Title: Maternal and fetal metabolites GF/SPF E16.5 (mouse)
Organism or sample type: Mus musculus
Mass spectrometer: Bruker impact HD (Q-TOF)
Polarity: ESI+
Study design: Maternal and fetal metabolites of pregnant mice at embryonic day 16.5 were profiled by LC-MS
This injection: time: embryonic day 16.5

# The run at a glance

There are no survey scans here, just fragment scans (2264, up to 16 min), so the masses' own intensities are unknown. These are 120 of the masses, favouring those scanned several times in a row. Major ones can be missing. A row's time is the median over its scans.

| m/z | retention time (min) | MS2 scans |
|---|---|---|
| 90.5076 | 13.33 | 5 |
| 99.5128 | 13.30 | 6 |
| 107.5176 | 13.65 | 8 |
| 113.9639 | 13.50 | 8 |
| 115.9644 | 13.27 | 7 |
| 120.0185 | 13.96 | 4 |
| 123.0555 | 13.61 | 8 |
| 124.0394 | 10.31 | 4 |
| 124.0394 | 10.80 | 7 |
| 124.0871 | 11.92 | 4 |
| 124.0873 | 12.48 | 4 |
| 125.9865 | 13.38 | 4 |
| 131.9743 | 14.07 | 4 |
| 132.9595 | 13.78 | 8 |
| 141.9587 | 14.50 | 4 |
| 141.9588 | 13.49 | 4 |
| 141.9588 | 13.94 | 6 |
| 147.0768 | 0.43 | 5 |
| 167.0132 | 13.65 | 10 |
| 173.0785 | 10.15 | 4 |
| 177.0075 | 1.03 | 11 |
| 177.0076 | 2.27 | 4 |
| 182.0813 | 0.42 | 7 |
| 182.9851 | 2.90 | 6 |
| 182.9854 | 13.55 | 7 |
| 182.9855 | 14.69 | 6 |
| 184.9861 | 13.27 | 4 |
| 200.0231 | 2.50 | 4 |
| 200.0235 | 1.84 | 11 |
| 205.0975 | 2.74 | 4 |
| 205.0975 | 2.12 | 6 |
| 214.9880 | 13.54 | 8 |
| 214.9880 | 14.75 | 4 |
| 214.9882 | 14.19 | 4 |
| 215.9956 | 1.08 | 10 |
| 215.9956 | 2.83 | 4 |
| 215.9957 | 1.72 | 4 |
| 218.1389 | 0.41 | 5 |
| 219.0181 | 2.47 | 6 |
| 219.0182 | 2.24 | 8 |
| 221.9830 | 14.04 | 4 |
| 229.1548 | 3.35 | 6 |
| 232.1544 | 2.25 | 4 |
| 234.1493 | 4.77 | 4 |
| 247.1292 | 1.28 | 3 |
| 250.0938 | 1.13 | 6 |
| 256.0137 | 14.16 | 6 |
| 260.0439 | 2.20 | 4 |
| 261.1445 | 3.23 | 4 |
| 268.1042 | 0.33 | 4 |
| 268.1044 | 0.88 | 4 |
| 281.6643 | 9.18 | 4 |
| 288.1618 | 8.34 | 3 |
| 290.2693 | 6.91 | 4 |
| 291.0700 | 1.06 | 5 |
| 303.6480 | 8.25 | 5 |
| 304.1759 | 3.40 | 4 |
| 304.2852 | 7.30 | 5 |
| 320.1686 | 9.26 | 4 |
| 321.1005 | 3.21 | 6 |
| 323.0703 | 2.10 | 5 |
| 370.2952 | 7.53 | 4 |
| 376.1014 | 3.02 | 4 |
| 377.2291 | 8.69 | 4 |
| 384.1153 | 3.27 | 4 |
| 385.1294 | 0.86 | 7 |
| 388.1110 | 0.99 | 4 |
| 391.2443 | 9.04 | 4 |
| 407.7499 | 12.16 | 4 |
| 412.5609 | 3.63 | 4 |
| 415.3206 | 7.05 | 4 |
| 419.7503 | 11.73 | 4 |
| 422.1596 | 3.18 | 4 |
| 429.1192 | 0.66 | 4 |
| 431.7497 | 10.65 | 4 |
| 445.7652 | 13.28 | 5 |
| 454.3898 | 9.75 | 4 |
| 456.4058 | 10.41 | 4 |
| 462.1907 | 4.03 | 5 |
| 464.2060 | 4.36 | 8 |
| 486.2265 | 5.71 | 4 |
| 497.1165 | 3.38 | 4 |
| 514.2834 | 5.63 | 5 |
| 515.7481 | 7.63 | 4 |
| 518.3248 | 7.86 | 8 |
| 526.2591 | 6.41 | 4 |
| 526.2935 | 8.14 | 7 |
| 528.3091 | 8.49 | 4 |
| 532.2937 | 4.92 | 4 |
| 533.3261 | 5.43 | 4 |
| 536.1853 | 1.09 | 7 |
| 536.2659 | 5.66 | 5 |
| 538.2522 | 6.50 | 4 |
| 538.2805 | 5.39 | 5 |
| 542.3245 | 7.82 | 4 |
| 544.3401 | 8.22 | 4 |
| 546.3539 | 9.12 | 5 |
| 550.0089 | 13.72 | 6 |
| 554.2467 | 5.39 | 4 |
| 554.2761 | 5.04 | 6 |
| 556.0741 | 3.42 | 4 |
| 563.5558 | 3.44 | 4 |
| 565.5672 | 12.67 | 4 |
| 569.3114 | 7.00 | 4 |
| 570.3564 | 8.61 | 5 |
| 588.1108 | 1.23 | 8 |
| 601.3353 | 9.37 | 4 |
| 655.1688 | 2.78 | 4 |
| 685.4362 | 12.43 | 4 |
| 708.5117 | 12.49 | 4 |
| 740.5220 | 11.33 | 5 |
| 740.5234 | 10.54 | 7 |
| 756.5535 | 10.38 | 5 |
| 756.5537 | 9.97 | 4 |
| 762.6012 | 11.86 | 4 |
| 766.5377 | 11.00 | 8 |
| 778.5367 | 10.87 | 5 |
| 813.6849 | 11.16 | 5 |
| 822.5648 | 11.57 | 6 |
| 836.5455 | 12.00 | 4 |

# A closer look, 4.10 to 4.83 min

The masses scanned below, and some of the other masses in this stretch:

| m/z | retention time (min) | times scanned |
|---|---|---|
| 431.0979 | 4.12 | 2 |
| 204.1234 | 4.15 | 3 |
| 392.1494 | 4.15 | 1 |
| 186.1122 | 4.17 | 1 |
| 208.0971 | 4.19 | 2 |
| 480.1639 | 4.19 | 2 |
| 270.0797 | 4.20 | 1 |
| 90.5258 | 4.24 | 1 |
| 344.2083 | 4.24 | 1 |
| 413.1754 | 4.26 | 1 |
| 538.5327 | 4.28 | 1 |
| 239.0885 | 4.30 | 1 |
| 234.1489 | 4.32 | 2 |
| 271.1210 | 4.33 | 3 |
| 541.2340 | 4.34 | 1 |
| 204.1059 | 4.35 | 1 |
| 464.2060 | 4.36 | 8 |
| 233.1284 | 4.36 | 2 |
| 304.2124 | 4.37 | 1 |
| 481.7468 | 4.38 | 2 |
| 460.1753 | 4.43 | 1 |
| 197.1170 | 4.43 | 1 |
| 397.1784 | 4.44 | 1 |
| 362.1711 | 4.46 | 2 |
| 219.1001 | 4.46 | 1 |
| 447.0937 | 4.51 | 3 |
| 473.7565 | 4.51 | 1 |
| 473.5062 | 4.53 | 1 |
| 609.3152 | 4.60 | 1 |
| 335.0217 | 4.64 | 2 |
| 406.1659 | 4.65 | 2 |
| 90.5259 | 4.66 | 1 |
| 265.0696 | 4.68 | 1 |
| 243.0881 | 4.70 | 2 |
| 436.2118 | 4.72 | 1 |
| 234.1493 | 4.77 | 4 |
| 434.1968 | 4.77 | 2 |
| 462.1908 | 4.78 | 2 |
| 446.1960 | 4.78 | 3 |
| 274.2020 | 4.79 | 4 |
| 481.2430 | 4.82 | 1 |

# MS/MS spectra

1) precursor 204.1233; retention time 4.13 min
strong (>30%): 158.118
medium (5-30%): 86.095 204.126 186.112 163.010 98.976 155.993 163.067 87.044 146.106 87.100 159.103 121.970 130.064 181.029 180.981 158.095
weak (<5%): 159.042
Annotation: The ion is C9H18NO4+. Likely class: Carboxylic acids and derivatives.
Peak assignments:
  87.044: C4H7O2+ loss of C5H11NO2
  158.118: C8H16NO2+ loss of CH2O2
  186.112: C9H16NO3+ loss of H2O

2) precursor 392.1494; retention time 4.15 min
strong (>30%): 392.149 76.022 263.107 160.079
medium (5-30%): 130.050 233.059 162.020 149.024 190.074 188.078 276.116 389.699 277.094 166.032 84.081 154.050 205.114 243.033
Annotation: Mass differences fit C5H7NO3 to 263.107. Low-mass fragments fit 130.050 C5H8NO3+, 84.081 C5H10N+. Candidate ion formulas, none certain: C15H26N3O7S+ 0.09.

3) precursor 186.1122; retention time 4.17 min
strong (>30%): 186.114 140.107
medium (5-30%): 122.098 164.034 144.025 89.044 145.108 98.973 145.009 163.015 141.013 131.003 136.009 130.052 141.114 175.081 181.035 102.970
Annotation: Mass differences fit CH2O2 to 140.107. Low-mass fragments fit 145.108 C5H13N4O+, 140.107 C8H14NO+.

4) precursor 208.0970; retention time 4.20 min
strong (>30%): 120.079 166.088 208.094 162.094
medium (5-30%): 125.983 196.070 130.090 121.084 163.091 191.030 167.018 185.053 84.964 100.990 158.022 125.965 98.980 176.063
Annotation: The ion is C11H14NO3+.

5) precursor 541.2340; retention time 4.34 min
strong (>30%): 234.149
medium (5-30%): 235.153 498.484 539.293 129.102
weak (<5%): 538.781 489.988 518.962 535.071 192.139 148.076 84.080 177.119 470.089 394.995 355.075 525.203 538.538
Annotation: Low-mass fragments fit 129.102 C6H13N2O+. Candidate ion formulas, none certain: C32H33N2O6+ 0.18.

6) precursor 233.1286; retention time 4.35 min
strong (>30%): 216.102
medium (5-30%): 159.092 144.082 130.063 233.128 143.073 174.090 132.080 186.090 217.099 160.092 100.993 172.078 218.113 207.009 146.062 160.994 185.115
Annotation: Tentatively Tryptophan ethyl ester, CCOC(=O)C(N)Cc1c[nH]c2ccccc12 (C13H16N2O2, [M+H]+). The call may need more than this one scan.
Peak assignments:
  132.080: C9H10N+ loss of C4H7NO2
  143.073: C10H9N+•
  159.092: C10H11N2+ loss of C3H6O2
  216.102: C13H14NO2+ loss of NH3
  233.128: C13H17N2O2+ precursor
Chance of each structure for C13H16N2O2 [M+H]+:
  Tryptophan ethyl ester, CCOC(=O)C(N)Cc1c[nH]c2ccccc12, p=58%
  something else, p=42%

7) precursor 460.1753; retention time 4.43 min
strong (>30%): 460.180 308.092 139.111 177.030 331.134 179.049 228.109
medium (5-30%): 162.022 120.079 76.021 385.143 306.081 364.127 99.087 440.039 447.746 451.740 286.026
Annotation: Mass differences fit C2H5NO2 to 385.143, C5H7NO3 to 331.134.

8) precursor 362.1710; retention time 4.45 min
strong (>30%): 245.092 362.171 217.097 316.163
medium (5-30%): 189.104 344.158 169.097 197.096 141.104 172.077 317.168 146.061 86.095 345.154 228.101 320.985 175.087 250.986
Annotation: C18H24N3O5+; most likely C18H23N3O5 as [M+H]+. No structure assigned.
Peak assignments:
  169.097: C8H13N2O2+ loss of C10H11NO3
  175.087: C10H11N2O+ loss of C8H13NO4
  197.096: C14H13O+ loss of C4H11N3O4
  217.097: C12H13N2O2+ loss of C6H11NO3
  228.101: C14H14NO2+ loss of C4H10N2O3
  245.092: C13H13N2O3+ loss of C5H11NO2
  362.171: C18H24N3O5+ precursor

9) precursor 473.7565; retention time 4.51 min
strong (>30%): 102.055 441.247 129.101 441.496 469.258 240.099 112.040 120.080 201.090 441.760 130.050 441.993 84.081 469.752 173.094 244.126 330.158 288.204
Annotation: Low-mass fragments fit 130.050 C5H8NO3+, 120.080 C8H10N+, 112.040 C5H6NO2+, 102.055 C4H8NO2+, 84.081 C5H10N+. Often a marker: 120.080 (phenylalanine immonium), 84.081 (lysine or pipecolate immonium); isomers are possible.

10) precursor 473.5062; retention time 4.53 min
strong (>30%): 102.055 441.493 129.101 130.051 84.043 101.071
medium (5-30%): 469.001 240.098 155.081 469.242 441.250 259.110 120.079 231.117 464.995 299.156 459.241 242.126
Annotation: Low-mass fragments fit 102.055 C4H8NO2+, 101.071 C4H9N2O+.

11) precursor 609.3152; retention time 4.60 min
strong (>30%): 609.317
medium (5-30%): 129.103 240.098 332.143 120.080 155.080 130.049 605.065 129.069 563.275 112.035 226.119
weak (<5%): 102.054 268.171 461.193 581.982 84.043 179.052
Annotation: Mass differences fit C2H6O to 563.275. Low-mass fragments fit 129.103 C6H13N2O+, 120.080 C8H10N+. Often a marker: 120.080 (phenylalanine immonium); isomers are possible.

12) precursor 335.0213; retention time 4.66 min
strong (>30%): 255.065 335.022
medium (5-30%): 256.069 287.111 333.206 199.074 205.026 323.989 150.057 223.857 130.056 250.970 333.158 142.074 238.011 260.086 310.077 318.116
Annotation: C15H11O7S+; most likely C15H10O7S as [M+H]+. No structure assigned. A better scan would help confirm this.
Peak assignments:
  255.065: C15H11O4+ loss of SO3
  335.022: C15H11O7S+ precursor

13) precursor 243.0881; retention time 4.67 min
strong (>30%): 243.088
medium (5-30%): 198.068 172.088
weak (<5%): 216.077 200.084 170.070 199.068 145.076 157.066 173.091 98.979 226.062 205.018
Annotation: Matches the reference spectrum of lumichrome. Formula C12H10N4O2, ion [M+H]+, structure Oc1nc(O)c2nc3cc(C)c(C)cc3nc2n1. Class: Organoheterocyclic compounds / Pteridines and derivatives.
Peak assignments:
  145.076: C9H9N2+ loss of C3H2N2O2
  172.088: C10H10N3+ loss of C2HNO2
  216.077: C11H10N3O2+ loss of HCN
  243.088: C12H11N4O2+ precursor

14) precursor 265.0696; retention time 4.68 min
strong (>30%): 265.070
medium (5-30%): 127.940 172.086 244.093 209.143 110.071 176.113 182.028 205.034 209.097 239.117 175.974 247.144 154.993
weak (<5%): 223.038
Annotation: Comes out with scan 13, and together they fit one molecule, C12H10N4O2, as [M+H]+ there and [M+Na]+ here. The ion is then C12H10N4NaO2+.

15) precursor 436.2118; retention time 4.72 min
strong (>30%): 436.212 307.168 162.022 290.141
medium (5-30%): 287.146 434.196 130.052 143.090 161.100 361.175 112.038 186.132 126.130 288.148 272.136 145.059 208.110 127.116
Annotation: C18H34N3O7S+; most likely C18H33N3O7S as [M+H]+. No structure assigned. Likely class: Carboxylic acids and derivatives.
Peak assignments:
  130.052: C8H6N2+•
  161.100: C8H17OS+
  162.022: C5H8NO3S+
  186.132: C10H20NS+
  208.110: C7H18N3O2S+
  272.136: C12H20N2O5+•
  287.146: C16H21N3S+•
  290.141: C13H24NO4S+ loss of C5H10N2O3
  307.168: C13H27N2O4S+ loss of C5H7NO3
  436.212: C18H34N3O7S+ precursor
Chance of each structure for C18H33N3O7S [M+H]+:
  CCC(O)CCCCCSCC(NC(=O)CCC(N)C(=O)O)C(=O)NCC(=O)O (in silico), p=6%
  NC(CCC(=O)NC(CSCCCCCCCCO)C(=O)NCC(=O)O)C(=O)O (in silico), p=5%
  Glutamyl-S-(C8H17O)-cysteinylglycine, CCCCCCCC(O)SCC(NC(=O)CCC(N)C(=O)O)C(=O)NCC(=O)O, p=4%
  something else, p=85%

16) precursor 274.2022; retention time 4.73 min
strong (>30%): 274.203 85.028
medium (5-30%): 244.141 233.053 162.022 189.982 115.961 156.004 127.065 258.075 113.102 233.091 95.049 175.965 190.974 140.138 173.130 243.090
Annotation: Best ion formula, uncertain: C14H28NO4+. A better scan would help confirm this.

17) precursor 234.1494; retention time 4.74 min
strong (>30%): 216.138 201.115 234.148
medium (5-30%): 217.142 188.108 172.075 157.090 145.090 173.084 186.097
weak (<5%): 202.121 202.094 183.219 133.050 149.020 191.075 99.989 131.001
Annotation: The ion is C14H20NO2+. A better scan would help confirm this.
Peak assignments:
  172.075: C11H10NO+
  188.108: C12H14NO+ loss of C2H6O
  201.115: C13H15NO+•
  216.138: C14H18NO+ loss of H2O
  234.148: C14H20NO2+ precursor

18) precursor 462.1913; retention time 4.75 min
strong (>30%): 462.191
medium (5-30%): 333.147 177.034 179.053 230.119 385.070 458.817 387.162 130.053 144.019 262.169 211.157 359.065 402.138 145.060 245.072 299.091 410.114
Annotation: Best ion formula, uncertain: C19H32N3O8S+.
Peak assignments:
  130.053: C8H6N2+•
  145.060: C5H9N2O3+
  179.053: C10H11OS+
  230.119: C14H16NO2+
  333.147: C14H25N2O5S+ loss of C5H7NO3
  462.191: C19H32N3O8S+ precursor

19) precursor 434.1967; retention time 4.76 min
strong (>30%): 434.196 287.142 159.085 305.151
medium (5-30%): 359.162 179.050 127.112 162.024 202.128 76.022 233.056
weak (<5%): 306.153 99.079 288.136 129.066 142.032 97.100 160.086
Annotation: C18H32N3O7S+; most likely C18H31N3O7S as [M+H]+. No structure assigned. Likely class: Carboxylic acids and derivatives.
Peak assignments:
  76.022: C2H6NS+
  127.112: C8H15O+
  129.066: C5H9N2O2+
  142.032: C6H8NOS+
  159.085: C8H15OS+
  233.056: C11H9N2O4+
  287.142: C13H23N2O3S+ loss of C5H9NO4
  288.136: C17H20O4+•
  305.151: C16H21N2O4+
  359.162: C16H27N2O5S+ loss of C2H5NO2
  434.196: C18H32N3O7S+ precursor
Chance of each structure for C18H31N3O7S [M+H]+:
  CCCCCC(=O)CCSCC(NC(=O)CCC(N)C(=O)O)C(=O)NCC(=O)O (in silico), p=19%
  something else, p=81%

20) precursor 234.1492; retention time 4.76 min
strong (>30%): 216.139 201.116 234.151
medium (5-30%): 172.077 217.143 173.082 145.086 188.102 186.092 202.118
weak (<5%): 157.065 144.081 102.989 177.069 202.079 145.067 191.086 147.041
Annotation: The ion is C14H20NO2+. A better scan would help confirm this.
Peak assignments:
  144.081: C10H10N+ loss of C4H10O2
  157.065: C11H9O+
  172.077: C11H10NO+
  186.092: C12H12NO+
  216.139: C14H18NO+ loss of H2O
  234.151: C14H20NO2+ precursor

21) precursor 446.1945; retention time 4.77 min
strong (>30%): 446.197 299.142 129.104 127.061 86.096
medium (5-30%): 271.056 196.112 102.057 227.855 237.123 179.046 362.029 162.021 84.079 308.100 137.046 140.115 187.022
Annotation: Low-mass fragments fit 86.096 C5H12N+. Often a marker: 86.096 (leucine or isoleucine immonium); isomers are possible.

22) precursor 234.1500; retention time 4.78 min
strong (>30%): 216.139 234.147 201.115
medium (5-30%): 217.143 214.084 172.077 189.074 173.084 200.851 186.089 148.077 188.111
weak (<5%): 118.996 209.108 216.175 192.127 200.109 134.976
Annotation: Mass differences fit H2O to 216.139. Candidate ion formulas, none certain: C14H20NO2+ 0.79. Top candidate: [M+H]+ of C14H19NO2. Assuming C14H20NO2+: fragment formulas: 216.139 C14H18NO+, 172.077 C11H10NO+, 148.077 C9H10NO+.

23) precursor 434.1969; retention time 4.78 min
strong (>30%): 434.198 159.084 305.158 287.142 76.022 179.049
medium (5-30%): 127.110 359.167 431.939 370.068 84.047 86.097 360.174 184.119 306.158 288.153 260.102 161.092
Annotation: C18H32N3O7S+; most likely C18H31N3O7S as [M+H]+. No structure assigned. Likely class: Carboxylic acids and derivatives. A better scan would help confirm this.
Peak assignments:
  76.022: C2H6NS+
  86.097: C5H12N+
  159.084: C8H15OS+
  161.092: C6H13N2O3+
  287.142: C13H23N2O3S+ loss of C5H9NO4
  288.153: C16H22N3S+
  306.158: C16H22N2O4+•
  434.198: C18H32N3O7S+ precursor
Chance of each structure for C18H31N3O7S [M+H]+:
  CCCCCC(=O)CCSCC(NC(=O)CCC(N)C(=O)O)C(=O)NCC(=O)O (in silico), p=15%
  something else, p=85%

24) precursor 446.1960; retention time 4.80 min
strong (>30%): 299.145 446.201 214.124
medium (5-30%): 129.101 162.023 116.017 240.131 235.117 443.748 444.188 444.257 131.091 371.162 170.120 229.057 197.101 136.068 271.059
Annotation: Not annotated.

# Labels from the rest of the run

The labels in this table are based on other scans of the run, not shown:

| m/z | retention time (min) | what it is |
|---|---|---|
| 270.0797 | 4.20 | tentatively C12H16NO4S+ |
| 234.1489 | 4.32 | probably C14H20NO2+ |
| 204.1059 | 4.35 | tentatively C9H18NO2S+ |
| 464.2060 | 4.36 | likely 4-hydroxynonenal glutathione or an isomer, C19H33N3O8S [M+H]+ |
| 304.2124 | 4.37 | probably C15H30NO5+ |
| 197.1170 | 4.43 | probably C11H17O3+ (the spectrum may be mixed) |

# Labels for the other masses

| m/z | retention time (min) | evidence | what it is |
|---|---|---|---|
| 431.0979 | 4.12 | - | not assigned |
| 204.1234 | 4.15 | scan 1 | C9H18NO4+ |
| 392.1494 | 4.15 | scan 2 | not assigned |
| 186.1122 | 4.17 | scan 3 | not assigned |
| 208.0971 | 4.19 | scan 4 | probably C11H14NO3+ |
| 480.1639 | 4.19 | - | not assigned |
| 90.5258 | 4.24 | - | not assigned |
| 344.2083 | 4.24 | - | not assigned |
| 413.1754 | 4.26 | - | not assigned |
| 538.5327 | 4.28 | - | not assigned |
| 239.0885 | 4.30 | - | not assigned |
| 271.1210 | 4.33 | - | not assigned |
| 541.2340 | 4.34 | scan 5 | not assigned |
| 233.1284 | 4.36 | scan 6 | tentatively Tryptophan ethyl ester, C13H16N2O2 [M+H]+ |
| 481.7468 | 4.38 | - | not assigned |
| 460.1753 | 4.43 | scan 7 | not assigned |
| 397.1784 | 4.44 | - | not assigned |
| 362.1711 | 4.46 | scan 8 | probably C18H23N3O5 [M+H]+ |
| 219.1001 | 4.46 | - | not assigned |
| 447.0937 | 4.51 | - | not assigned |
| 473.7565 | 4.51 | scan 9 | not assigned |
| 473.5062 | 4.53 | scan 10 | not assigned |
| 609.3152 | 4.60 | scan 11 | not assigned |
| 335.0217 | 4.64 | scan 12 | probably C15H10O7S [M+H]+ |
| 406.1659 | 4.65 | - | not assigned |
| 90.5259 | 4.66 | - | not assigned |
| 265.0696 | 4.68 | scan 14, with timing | probably [M+Na]+ of the molecule that gives 243.0881 (putatively lumichrome) |
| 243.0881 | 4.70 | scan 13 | putatively lumichrome, C12H10N4O2 [M+H]+ |
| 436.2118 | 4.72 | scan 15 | probably C18H33N3O7S [M+H]+ |
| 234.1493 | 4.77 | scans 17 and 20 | probably C14H20NO2+ |
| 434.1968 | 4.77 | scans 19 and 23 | probably C18H31N3O7S [M+H]+ |
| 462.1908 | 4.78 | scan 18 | tentatively C19H32N3O8S+ |
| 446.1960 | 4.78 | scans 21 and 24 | not assigned |
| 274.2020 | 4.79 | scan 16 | tentatively C14H28NO4+ |
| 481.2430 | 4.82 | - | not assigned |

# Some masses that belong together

- At 4.70 min, 2 masses probably come from one molecule, putatively lumichrome (C12H10N4O2): 243.0881 [M+H]+ and 265.0696 [M+Na]+.